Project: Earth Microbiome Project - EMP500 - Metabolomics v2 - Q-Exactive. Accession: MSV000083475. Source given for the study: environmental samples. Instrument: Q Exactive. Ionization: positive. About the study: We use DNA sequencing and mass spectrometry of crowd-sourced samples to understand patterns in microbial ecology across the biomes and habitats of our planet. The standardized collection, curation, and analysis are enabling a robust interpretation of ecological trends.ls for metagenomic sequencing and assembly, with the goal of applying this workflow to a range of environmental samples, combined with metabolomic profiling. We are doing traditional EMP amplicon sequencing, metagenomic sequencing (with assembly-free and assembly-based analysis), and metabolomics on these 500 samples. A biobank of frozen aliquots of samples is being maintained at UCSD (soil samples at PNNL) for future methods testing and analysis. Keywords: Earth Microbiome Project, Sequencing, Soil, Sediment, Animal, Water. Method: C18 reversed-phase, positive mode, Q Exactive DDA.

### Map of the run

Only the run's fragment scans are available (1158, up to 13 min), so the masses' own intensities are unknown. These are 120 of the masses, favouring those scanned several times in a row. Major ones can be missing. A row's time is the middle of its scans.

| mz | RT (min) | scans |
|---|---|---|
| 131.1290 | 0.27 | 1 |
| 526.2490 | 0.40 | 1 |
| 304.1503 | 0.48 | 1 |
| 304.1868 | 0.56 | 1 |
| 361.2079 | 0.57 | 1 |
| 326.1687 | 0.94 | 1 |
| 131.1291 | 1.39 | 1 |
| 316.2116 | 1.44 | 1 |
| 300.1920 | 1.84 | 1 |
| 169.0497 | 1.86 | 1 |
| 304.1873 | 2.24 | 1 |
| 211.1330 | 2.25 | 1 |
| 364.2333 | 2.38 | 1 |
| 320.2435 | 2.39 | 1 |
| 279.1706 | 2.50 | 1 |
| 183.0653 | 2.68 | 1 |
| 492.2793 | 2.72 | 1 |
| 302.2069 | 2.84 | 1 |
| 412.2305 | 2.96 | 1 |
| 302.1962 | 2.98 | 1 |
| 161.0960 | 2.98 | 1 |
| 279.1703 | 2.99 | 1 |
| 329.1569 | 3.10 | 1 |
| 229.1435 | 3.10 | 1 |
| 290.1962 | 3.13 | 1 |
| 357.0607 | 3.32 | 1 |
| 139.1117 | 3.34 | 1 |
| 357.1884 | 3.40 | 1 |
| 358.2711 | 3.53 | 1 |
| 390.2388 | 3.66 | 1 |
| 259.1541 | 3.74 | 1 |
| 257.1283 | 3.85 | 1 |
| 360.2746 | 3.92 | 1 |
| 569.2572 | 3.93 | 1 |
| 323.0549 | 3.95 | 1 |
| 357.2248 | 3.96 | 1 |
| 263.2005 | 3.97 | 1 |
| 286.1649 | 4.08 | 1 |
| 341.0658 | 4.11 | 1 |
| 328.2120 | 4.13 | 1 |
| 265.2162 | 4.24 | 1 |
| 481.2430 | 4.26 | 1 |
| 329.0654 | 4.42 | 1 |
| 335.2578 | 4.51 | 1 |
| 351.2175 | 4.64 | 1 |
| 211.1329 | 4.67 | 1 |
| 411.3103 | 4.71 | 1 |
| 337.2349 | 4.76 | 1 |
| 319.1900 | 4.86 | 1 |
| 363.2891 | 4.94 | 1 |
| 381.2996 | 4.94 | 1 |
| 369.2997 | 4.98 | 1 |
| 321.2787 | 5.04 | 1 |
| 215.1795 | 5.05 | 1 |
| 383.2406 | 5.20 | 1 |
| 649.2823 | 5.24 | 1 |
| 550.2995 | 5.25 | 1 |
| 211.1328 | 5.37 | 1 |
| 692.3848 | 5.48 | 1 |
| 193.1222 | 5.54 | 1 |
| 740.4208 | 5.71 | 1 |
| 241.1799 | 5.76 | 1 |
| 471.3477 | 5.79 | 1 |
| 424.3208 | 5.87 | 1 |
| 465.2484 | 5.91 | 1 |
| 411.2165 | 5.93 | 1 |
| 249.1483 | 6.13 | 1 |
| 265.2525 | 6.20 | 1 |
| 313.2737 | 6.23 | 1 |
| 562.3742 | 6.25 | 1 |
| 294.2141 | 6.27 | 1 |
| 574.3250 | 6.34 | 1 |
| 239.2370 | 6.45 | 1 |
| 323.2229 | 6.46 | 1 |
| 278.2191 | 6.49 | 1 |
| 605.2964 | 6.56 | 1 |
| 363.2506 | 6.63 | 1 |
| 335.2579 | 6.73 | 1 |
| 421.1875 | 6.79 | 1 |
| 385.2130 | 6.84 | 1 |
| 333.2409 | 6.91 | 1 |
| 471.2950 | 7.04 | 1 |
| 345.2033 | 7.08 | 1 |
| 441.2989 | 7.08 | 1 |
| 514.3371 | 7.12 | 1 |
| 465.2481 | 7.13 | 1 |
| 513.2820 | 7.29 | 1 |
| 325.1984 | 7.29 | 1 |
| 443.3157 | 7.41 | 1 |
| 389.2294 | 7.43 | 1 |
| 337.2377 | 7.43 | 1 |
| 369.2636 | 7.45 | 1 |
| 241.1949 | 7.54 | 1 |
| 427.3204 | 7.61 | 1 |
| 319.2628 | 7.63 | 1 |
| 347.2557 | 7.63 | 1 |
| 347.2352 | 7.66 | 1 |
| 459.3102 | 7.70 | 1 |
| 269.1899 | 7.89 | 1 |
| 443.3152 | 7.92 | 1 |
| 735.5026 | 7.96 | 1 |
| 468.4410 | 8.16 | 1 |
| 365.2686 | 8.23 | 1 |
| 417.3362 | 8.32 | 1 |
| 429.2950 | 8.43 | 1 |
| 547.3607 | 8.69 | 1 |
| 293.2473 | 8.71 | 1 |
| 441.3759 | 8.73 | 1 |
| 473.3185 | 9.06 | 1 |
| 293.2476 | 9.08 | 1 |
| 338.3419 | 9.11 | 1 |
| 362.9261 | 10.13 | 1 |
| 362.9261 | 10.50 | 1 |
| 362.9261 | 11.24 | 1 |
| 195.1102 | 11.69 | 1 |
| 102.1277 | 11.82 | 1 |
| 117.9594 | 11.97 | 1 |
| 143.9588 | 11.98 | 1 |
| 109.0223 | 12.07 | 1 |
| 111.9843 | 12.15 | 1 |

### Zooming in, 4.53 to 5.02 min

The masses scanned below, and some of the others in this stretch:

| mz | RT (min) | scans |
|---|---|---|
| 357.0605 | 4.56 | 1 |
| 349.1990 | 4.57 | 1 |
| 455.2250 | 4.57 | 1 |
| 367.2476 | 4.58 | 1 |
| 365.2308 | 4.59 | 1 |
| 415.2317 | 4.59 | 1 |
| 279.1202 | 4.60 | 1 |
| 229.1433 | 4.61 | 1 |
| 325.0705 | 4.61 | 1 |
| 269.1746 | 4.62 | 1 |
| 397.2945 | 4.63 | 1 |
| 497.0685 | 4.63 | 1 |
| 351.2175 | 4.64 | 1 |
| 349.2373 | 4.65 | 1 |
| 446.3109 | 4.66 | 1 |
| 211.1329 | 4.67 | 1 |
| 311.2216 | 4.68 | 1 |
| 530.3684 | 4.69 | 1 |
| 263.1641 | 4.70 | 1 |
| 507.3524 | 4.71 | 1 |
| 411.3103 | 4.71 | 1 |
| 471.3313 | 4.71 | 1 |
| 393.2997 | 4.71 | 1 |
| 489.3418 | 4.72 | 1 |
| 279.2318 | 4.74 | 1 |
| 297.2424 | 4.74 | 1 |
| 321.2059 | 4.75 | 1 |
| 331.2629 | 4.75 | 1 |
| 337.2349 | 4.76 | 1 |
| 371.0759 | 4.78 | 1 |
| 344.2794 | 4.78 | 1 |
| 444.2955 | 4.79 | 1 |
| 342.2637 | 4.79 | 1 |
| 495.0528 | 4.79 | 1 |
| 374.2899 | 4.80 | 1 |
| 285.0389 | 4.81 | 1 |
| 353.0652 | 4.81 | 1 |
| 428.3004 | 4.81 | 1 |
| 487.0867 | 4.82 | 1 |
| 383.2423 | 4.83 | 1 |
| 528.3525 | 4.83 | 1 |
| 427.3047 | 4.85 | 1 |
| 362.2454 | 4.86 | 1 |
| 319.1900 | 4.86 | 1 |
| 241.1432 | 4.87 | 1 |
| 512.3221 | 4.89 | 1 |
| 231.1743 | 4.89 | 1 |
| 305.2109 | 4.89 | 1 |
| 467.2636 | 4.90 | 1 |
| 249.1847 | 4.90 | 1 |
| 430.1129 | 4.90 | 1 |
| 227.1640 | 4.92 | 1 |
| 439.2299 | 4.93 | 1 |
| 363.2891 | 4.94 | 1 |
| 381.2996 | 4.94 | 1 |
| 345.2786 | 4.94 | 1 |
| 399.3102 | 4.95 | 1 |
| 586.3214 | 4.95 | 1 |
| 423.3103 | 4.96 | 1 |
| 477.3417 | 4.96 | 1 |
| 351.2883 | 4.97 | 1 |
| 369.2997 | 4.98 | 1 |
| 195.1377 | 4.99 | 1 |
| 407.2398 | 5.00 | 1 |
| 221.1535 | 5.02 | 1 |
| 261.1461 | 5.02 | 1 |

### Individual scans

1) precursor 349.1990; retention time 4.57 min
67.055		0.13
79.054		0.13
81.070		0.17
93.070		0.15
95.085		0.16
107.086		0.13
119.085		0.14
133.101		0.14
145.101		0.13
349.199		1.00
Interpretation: Ion formula probably C18H30NaO5+. Another ion of the same compound would help confirm this.
Fragment ions: 67.055 C5H7+ | 79.054 C6H7+ | 81.070 C6H9+ | 93.070 C7H9+ | 95.085 C7H11+ | 107.086 C8H11+ | 119.085 C9H11+ | 349.199 C18H30NaO5+ (precursor)

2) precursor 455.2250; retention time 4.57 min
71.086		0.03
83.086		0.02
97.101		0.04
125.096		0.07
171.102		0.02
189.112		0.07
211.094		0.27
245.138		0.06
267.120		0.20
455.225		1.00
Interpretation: Ion formula probably C21H36NaO9+.
Fragment ions: 71.086 C5H11+ | 83.086 C6H11+ | 97.101 C7H13+ | 125.096 C8H13O+ | 171.102 C9H15O3+ | 189.112 C9H17O4+ | 211.094 C9H16NaO4+ | 245.138 C12H21O5+ | 267.120 C12H20NaO5+ (loss of C9H16O4) | 455.225 C21H36NaO9+ (precursor)

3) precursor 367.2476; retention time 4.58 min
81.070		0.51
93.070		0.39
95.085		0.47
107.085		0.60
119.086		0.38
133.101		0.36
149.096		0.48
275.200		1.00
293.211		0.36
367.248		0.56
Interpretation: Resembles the [M+H-H2O]+ spectrum of FA 18:2;O3 (m/z 311.2217); the precursor differs by +C3H4O. That gives C21H35O5+. The link is tentative.
Fragment ions: 81.070 C6H9+ | 93.070 C7H9+ | 95.085 C7H11+ | 107.085 C8H11+ | 119.086 C9H11+ | 149.096 C10H13O+ | 275.200 C18H27O2+ (loss of C3H8O3) | 293.211 C18H29O3+ (loss of C3H6O2) | 367.248 C21H35O5+ (precursor)

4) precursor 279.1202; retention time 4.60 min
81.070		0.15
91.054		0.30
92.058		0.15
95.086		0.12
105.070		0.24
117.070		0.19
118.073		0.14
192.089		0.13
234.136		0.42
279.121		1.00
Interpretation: Low-mass fragments fit 117.070 C9H9+, 105.070 C8H9+, 95.086 C7H11+, 91.054 C7H7+, 81.070 C6H9+. Possible markers: 91.054 (benzyl or tropylium).

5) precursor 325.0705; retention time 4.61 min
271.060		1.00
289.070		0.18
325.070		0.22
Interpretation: Ion formula probably C18H13O6+.
Fragment ions: 271.060 C15H11O5+ (loss of C3H2O) | 325.070 C18H13O6+ (precursor)

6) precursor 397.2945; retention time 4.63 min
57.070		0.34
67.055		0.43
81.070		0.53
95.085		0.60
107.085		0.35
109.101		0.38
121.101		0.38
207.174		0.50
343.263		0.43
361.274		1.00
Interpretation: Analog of FA 20:3;O2; mass difference +58.0419, +C3H6O. So [M+H]+ of C23H40O5. Treat the relationship as a lead only.
Fragment ions: 57.070 C4H9+ | 67.055 C5H7+ | 81.070 C6H9+ | 95.085 C7H11+ | 107.085 C8H11+ | 109.101 C8H13+ | 207.174 C14H23O+ (loss of C9H18O4) | 361.274 C23H37O3+ (loss of 2 H2O)

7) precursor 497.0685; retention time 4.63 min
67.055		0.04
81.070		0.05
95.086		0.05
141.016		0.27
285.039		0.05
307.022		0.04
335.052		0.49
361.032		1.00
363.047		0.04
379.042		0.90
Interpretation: C22H18NaO12+; most likely C22H18O12 as [M+Na]+. No structure assigned. Likely class: Depsides and depsidones.
Chance of each structure for C22H18O12 [M+Na]+: 0.27 Cc1cc(O)c(C=O)c2c1C(=O)Oc1c(COCOC=CC(=O)O)c(O)c(C(=O)O)c(C)c1O2 | 0.22 Succinprotocetraric acid, Cc1cc(O)c(C=O)c2c1C(=O)Oc1c(COC(=O)CCC(=O)O)c(O)c(C(=O)O)c(C)c1O2 | 0.51 other
Fragment ions: 67.055 C5H7+ | 81.070 C6H9+ | 95.086 C7H11+ | 141.016 C4H6NaO4+ | 285.039 C15H9O6+ | 335.052 C17H12NaO6+ (loss of C5H6O6) | 361.032 C18H10NaO7+ (loss of C4H8O5) | 363.047 C18H12NaO7+ (loss of C4H6O5) | 379.042 C18H12NaO8+ (loss of C4H6O4)

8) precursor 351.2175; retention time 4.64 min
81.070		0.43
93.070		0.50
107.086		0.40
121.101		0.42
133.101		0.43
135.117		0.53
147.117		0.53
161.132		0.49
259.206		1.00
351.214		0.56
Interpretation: Low-mass fragments fit 161.132 C12H17+, 107.086 C8H11+, 93.070 C7H9+, 81.070 C6H9+. Ranked ion formulas (unconfirmed): C20H31O5+, score 0.45.

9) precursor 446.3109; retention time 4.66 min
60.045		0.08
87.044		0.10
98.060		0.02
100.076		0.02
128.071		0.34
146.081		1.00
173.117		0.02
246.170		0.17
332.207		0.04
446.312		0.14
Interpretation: Ion formula probably C23H44NO7+.
Fragment ions: 60.045 C2H6NO+ | 87.044 C4H7O2+ | 128.071 C6H10NO2+ | 146.081 C6H12NO3+ | 246.170 C12H24NO4+ | 332.207 C16H30NO6+ (loss of C7H14O) | 446.312 C23H44NO7+ (precursor)

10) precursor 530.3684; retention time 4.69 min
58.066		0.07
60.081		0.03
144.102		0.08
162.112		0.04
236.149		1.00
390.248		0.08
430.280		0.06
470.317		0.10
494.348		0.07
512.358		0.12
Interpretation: Tentatively the lipid LDGTS 18:2;O2 (C28H51NO8, [M+H]+).
Fragment ions: 58.066 C3H8N+ | 144.102 C7H14NO2+ | 236.149 C10H22NO5+ | 390.248 C19H36NO7+ (loss of C9H16O) | 430.280 C22H40NO7+ (loss of C6H12O) | 494.348 C28H48NO6+ (loss of 2 H2O) | 512.358 C28H50NO7+ (loss of H2O)

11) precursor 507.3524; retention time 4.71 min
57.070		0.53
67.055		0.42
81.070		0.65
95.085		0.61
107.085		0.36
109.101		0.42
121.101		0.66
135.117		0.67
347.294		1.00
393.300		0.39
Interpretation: Ion formula probably C26H51O9+. Another ion of the same compound would help confirm this.
Fragment ions: 57.070 C4H9+ | 67.055 C5H7+ | 81.070 C6H9+ | 95.085 C7H11+ | 107.085 C8H11+ | 109.101 C8H13+ | 347.294 C23H39O2+ | 393.300 C24H41O4+

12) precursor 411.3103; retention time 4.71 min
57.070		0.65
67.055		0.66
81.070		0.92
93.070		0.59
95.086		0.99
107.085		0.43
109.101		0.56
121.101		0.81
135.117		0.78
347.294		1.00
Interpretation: C24H43O5+; most likely C24H42O5 as [M+H]+. No structure assigned. Likely class: Fatty Acyls.
Fragment ions: 57.070 C4H9+ | 67.055 C5H7+ | 81.070 C6H9+ | 93.070 C7H9+ | 95.086 C7H11+ | 107.085 C8H11+ | 109.101 C8H13+ | 347.294 C23H39O2+ (loss of CH2O2 + H2O)

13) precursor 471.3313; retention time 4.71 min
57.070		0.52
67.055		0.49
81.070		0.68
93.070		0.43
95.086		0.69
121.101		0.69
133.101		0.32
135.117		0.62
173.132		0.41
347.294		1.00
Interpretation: Ion formula probably C26H47O7+.
Fragment ions: 57.070 C4H9+ | 67.055 C5H7+ | 81.070 C6H9+ | 93.070 C7H9+ | 95.086 C7H11+ | 173.132 C13H17+ | 347.294 C23H39O2+ (loss of C3H8O5)

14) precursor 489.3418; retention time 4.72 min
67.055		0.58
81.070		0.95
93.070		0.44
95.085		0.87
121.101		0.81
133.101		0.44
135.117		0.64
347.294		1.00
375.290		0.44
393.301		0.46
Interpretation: Ion formula probably C26H49O8+.
Fragment ions: 67.055 C5H7+ | 81.070 C6H9+ | 93.070 C7H9+ | 95.085 C7H11+ | 347.294 C23H39O2+ | 375.290 C24H39O3+ | 393.301 C24H41O4+

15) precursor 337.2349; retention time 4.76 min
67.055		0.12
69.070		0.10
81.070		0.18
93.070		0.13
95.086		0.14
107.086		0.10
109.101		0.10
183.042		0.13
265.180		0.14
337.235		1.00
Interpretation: Ion formula probably C18H34NaO4+. The call may need more than this one scan.
Fragment ions: 67.055 C5H7+ | 69.070 C5H9+ | 81.070 C6H9+ | 93.070 C7H9+ | 95.086 C7H11+ | 107.086 C8H11+ | 109.101 C8H13+ | 337.235 C18H34NaO4+ (precursor)

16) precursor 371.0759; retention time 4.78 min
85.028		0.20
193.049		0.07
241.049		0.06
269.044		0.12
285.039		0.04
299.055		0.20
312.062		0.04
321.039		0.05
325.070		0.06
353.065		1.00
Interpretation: Composition C19H15O8+; not identified further.
Fragment ions: 85.028 C4H5O2+ | 193.049 C10H9O4+ (loss of C9H6O4) | 241.049 C14H9O4+ (loss of C5H6O4) | 269.044 C15H9O5+ (loss of C4H6O3) | 285.039 C15H9O6+ (loss of C4H6O2) | 299.055 C16H11O6+ (loss of C3H4O2) | 325.070 C18H13O6+ (loss of CH2O2) | 353.065 C19H13O7+ (loss of H2O)

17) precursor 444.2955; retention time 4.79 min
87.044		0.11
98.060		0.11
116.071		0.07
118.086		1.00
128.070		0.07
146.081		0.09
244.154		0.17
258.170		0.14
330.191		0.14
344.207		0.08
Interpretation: Composition C23H42NO7+; not identified further.
Fragment ions: 87.044 C4H7O2+ | 98.060 C5H8NO+ | 116.071 C5H10NO2+ | 118.086 C5H12NO2+ | 128.070 C6H10NO2+ | 146.081 C6H12NO3+ | 244.154 C12H22NO4+ | 258.170 C13H24NO4+ (loss of C10H18O3) | 330.191 C16H28NO6+ (loss of C7H14O) | 344.207 C17H30NO6+ (loss of C6H12O)

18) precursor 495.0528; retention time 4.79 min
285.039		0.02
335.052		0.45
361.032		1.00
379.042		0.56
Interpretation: Fumarprotocetraric Acid, Cc1cc(O)c(C=O)c2c1C(=O)Oc1c(COC(=O)C=CC(=O)O)c(O)c(C(=O)O)c(C)c1O2; C22H16O12, [M+Na]+. No standard was run. Likely class: Depsides and depsidones.
Chance of each structure for C22H16O12 [M+Na]+: 0.93 Fumarprotocetraric Acid, Cc1cc(O)c(C=O)c2c1C(=O)Oc1c(COC(=O)C=CC(=O)O)c(O)c(C(=O)O)c(C)c1O2 | 0.05 Cc1cc(O)c(C=O)c2c1C(=O)Oc1c(CC(=O)OC=CC(=O)O)c(O)c(C(=O)O)c(C)c1O2 | 0.02 other
Fragment ions: 335.052 C17H12NaO6+ (loss of C5H4O6) | 361.032 C18H10NaO7+ (loss of C4H6O5) | 379.042 C18H12NaO8+ (loss of C4H4O4)

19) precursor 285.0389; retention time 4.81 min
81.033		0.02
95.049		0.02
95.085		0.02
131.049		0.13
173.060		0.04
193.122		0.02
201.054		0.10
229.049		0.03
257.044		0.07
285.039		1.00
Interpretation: Ion formula probably C15H9O6+. This scan alone may not settle the call.

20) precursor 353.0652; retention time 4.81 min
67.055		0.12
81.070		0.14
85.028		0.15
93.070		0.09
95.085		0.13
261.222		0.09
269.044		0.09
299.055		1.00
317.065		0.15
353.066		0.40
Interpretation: Ion formula probably C19H13O7+.
Fragment ions: 85.028 C4H5O2+ | 269.044 C15H9O5+ (loss of C4H4O2) | 299.055 C16H11O6+ (loss of C3H2O) | 353.066 C19H13O7+ (precursor)

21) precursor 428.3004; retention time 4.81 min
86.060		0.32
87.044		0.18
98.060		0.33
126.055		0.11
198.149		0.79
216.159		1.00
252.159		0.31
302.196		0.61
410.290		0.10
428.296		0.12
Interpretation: Ion formula probably C23H42NO6+.
Fragment ions: 86.060 C4H8NO+ | 87.044 C4H7O2+ | 98.060 C5H8NO+ | 126.055 C6H8NO2+ | 198.149 C11H20NO2+ | 216.159 C11H22NO3+ | 252.159 C14H22NO3+ (loss of C9H20O3) | 302.196 C15H28NO5+ (loss of C8H14O) | 410.290 C23H40NO5+ (loss of H2O) | 428.296 C23H42NO6+ (precursor)

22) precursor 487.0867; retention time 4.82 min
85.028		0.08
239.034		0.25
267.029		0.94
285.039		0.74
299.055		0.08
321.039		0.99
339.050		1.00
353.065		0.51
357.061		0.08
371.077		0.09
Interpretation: Composition C23H19O12+; not identified further. Likely class: Depsides and depsidones.
Fragment ions: 85.028 C4H5O2+ | 285.039 C15H9O6+ | 299.055 C16H11O6+ (loss of C7H8O6) | 339.050 C18H11O7+ (loss of C5H8O5) | 353.065 C19H13O7+ (loss of C4H6O5) | 357.061 C18H13O8+ (loss of C5H6O4) | 371.077 C19H15O8+ (loss of C4H4O4)

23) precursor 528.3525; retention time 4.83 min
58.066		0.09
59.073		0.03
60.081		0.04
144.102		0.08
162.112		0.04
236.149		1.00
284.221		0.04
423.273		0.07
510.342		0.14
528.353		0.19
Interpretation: Tentatively the lipid LDGTS 18:3;O2 (C28H49NO8, [M+H]+).
Fragment ions: 58.066 C3H8N+ | 60.081 C3H10N+ | 144.102 C7H14NO2+ | 162.112 C7H16NO3+ | 236.149 C10H22NO5+ | 423.273 C24H39O6+ (loss of C4H11NO2) | 510.342 C28H48NO7+ (loss of H2O) | 528.353 C28H50NO8+ (precursor)

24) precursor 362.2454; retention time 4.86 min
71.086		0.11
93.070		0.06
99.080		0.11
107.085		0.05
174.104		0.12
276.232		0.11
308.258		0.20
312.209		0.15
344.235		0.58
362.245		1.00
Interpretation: Ion formula probably C23H33NNaO+. Another ion of the same compound would help confirm this.
Fragment ions: 71.086 C5H11+ | 93.070 C7H9+ | 99.080 C6H11O+ | 107.085 C8H11+ | 174.104 C12H14O+• | 276.232 C18H30NO+ (loss of C5H3Na) | 344.235 C23H31NNa+ (loss of H2O) | 362.245 C23H33NNaO+ (precursor)

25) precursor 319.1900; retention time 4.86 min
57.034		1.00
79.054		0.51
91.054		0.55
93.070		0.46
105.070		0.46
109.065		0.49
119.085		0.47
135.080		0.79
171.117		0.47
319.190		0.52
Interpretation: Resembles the [M+H]+ spectrum of 9-hydroxy-1,4a-dimethyl-7-propan-2-yl-2,3,4,9,10,10a-hexahydrophenanthrene-1-carboxylic acid (CC(C)c1ccc2c(c1)C(O)CC1C(C)(C(=O)O)CCCC21C, m/z 317.2111); the precursor differs by +O -CH2. Ion C19H27O4+, neutral C19H26O4. The link is tentative.
Fragment ions: 57.034 C3H5O+ | 79.054 C6H7+ | 91.054 C7H7+ | 93.070 C7H9+ | 105.070 C8H9+ | 109.065 C7H9O+ | 119.085 C9H11+ | 135.080 C9H11O+ (loss of C10H16O3) | 171.117 C13H15+ (loss of C6H12O4) | 319.190 C19H27O4+ (precursor)

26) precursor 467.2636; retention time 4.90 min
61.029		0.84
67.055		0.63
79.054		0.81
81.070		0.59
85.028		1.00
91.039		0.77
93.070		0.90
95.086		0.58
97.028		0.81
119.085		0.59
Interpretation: Probably MGMG 16:4, C25H40O9, as [M+H-H2O]+.
Fragment ions: 61.029 C2H5O2+ | 67.055 C5H7+ | 79.054 C6H7+ | 81.070 C6H9+ | 85.028 C4H5O2+ | 91.039 C3H7O3+ | 93.070 C7H9+ | 95.086 C7H11+ | 97.028 C5H5O2+ | 119.085 C9H11+

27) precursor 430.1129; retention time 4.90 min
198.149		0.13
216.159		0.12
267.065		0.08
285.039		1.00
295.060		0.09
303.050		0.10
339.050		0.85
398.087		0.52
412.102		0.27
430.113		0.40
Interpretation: Composition C21H20NO9+; not identified further. Likely class: Depsides and depsidones.
Fragment ions: 267.065 C16H11O4+ (loss of C5H9NO5) | 285.039 C15H9O6+ (loss of C6H11NO3) | 295.060 C17H11O5+ (loss of C4H9NO4) | 303.050 C15H11O7+ (loss of C6H9NO2) | 339.050 C18H11O7+ (loss of C3H9NO2) | 398.087 C20H16NO8+ (loss of CH4O) | 412.102 C21H18NO8+ (loss of H2O) | 430.113 C21H20NO9+ (precursor)

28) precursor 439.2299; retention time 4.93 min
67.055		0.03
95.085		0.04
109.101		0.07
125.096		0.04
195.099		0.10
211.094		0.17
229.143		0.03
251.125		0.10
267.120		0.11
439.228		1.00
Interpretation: C21H36NaO8+; most likely C21H36O8 as [M+Na]+. No structure assigned.
Fragment ions: 67.055 C5H7+ | 95.085 C7H11+ | 109.101 C8H13+ | 125.096 C8H13O+ | 195.099 C9H16NaO3+ | 211.094 C9H16NaO4+ | 229.143 C12H21O4+ | 251.125 C12H20NaO4+ (loss of C9H16O4) | 267.120 C12H20NaO5+ (loss of C9H16O3) | 439.228 C21H36NaO8+ (precursor)

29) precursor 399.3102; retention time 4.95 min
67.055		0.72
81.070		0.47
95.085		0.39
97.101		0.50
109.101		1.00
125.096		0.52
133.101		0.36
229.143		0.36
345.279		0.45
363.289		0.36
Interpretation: Composition C23H43O5+; not identified further. Another ion of the same compound would help confirm this.
Fragment ions: 67.055 C5H7+ | 81.070 C6H9+ | 95.085 C7H11+ | 97.101 C7H13+ | 109.101 C8H13+ | 125.096 C8H13O+ | 229.143 C12H21O4+ (loss of C11H22O) | 345.279 C23H37O2+ (loss of 3 H2O) | 363.289 C23H39O3+ (loss of 2 H2O)

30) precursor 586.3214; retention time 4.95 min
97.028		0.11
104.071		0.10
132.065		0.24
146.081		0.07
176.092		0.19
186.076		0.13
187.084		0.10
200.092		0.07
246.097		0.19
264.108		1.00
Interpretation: Ranked ion formulas (unconfirmed): C29H48NO11+, score 0.71. If C29H48NO11+: assigned product ions: 264.108 C10H18NO7+, 246.097 C10H16NO6+, 200.092 C9H14NO4+, 186.076 C8H12NO4+, 176.092 C7H14NO4+, 97.028 C5H5O2+.

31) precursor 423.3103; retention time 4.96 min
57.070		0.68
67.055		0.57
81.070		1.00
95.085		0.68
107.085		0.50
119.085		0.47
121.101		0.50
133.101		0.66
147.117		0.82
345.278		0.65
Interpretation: C25H43O5+; most likely C25H42O5 as [M+H]+. No structure assigned.
Fragment ions: 57.070 C4H9+ | 67.055 C5H7+ | 81.070 C6H9+ | 95.085 C7H11+ | 107.085 C8H11+ | 119.085 C9H11+ | 345.278 C23H37O2+ (loss of C2H6O3)

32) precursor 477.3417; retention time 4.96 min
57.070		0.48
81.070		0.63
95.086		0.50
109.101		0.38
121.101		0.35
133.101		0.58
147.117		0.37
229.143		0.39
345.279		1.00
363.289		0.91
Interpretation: C25H49O8+; most likely C25H48O8 as [M+H]+. No structure assigned.
Chance of each structure for C25H48O8 [M+H]+: 0.38 Tetrasclerol A, CCCCCCCCC(O)C(O)CCC(O)C(O)CCCC(CCCCC(=O)O)OC(C)=O | 0.03 CCCCCCCC(O)C(O)CCC(O)C(O)CCCCC(CCCCC(=O)O)OC(C)=O (in silico) | 0.59 other
Fragment ions: 57.070 C4H9+ | 81.070 C6H9+ | 95.086 C7H11+ | 109.101 C8H13+ | 229.143 C12H21O4+ | 345.279 C23H37O2+ | 363.289 C23H39O3+

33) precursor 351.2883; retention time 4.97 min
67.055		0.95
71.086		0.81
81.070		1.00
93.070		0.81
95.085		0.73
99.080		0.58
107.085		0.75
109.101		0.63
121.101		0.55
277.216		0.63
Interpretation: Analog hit: FA 18:3;O | [M+H]+ | delta +56.0626 | +C4H8. Likely C22H38O3, observed as [M+H]+. Most simply C4H8 more (longer chain), position undetermined. Treat the relationship as a lead only.
Fragment ions: 67.055 C5H7+ | 71.086 C5H11+ | 81.070 C6H9+ | 93.070 C7H9+ | 95.085 C7H11+ | 99.080 C6H11O+ | 107.085 C8H11+ | 109.101 C8H13+ | 277.216 C18H29O2+ (loss of C4H10O)

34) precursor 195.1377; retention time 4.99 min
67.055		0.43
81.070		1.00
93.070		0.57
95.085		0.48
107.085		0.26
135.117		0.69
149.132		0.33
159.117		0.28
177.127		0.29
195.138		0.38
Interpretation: Composition C12H19O2+; not identified further.
Fragment ions: 67.055 C5H7+ (loss of C7H12O2) | 81.070 C6H9+ (loss of C6H10O2) | 93.070 C7H9+ (loss of C5H10O2) | 95.085 C7H11+ (loss of C5H8O2) | 107.085 C8H11+ (loss of C4H8O2) | 149.132 C11H17+ (loss of CH2O2) | 159.117 C12H15+ (loss of 2 H2O) | 177.127 C12H17O+ (loss of H2O) | 195.138 C12H19O2+ (precursor)

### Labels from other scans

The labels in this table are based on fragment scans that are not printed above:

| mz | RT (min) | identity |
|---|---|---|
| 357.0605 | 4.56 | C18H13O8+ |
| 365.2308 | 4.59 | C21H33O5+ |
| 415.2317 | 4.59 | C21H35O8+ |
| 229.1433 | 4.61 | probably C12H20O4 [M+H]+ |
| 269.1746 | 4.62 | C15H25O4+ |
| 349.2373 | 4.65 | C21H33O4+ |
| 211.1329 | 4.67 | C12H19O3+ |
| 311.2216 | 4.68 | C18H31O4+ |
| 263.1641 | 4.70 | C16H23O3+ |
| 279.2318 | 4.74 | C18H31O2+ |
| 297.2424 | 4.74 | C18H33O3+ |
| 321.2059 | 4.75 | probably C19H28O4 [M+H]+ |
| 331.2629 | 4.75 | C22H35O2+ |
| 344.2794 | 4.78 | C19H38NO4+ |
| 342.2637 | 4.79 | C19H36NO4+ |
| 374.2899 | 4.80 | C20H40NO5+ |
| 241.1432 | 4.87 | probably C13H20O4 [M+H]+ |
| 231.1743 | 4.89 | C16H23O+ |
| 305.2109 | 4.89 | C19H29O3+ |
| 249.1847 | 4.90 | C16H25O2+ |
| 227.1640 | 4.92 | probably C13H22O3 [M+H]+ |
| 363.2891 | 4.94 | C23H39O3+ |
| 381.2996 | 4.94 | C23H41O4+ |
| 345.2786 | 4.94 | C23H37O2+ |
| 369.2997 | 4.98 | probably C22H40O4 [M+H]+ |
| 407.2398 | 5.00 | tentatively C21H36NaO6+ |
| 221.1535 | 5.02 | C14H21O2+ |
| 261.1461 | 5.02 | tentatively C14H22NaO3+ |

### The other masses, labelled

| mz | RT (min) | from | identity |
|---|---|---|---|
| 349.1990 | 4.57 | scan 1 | tentatively C18H30NaO5+ |
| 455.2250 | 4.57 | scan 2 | tentatively C21H36NaO9+ |
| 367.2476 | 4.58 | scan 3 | C21H35O5+ |
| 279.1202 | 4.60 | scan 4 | unassigned |
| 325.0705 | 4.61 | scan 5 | tentatively C18H13O6+ |
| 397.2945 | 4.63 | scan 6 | probably C23H40O5 [M+H]+ |
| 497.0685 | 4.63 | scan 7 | probably C22H18O12 [M+Na]+ |
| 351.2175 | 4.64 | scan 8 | unassigned |
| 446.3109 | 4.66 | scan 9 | tentatively C23H44NO7+ |
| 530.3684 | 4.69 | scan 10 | tentatively LDGTS 18:2;O2, C28H51NO8 [M+H]+ |
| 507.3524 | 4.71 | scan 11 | tentatively C26H51O9+ |
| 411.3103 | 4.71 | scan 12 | probably C24H42O5 [M+H]+ |
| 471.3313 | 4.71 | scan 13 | tentatively C26H47O7+ |
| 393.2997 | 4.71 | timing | probably [M+H-H2O]+ of the molecule that gives 411.3103 (C24H42O5) |
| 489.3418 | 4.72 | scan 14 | tentatively C26H49O8+ |
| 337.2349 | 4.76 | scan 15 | tentatively C18H34NaO4+ |
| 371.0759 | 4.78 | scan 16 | C19H15O8+ |
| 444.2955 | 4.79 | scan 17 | C23H42NO7+ |
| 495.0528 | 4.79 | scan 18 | Fumarprotocetraric Acid, C22H16O12 [M+Na]+ |
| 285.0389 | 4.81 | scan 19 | tentatively C15H9O6+ |
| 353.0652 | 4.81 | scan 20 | tentatively C19H13O7+ |
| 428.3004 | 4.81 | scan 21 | tentatively C23H42NO6+ |
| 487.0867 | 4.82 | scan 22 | C23H19O12+ |
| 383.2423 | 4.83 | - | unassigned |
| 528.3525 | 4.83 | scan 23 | tentatively LDGTS 18:3;O2, C28H49NO8 [M+H]+ |
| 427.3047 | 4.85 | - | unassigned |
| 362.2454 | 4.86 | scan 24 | tentatively C23H33NNaO+ |
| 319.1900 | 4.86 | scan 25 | probably C19H26O4 [M+H]+ |
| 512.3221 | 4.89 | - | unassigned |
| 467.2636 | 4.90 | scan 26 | likely MGMG 16:4, C25H40O9 [M+H-H2O]+ |
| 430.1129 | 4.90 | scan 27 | C21H20NO9+ |
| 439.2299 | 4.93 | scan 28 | probably C21H36O8 [M+Na]+ |
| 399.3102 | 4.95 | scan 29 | probably C23H43O5+ |
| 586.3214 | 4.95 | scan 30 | unassigned |
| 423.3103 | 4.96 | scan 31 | probably C25H42O5 [M+H]+ |
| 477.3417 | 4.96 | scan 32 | probably C25H48O8 [M+H]+ |
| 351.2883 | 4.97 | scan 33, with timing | probably [M+H-H2O]+ of the molecule that gives 369.2997 (C22H40O4) |
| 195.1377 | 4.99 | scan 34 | C12H19O2+ |

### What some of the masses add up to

- At 4.71 min, 2 masses probably come from one molecule, C24H42O5: 411.3103 [M+H]+ and 393.2997 [M+H-H2O]+.
- At 4.98 min, 2 masses probably come from one molecule, C22H40O4: 369.2997 [M+H]+ and 351.2883 [M+H-H2O]+.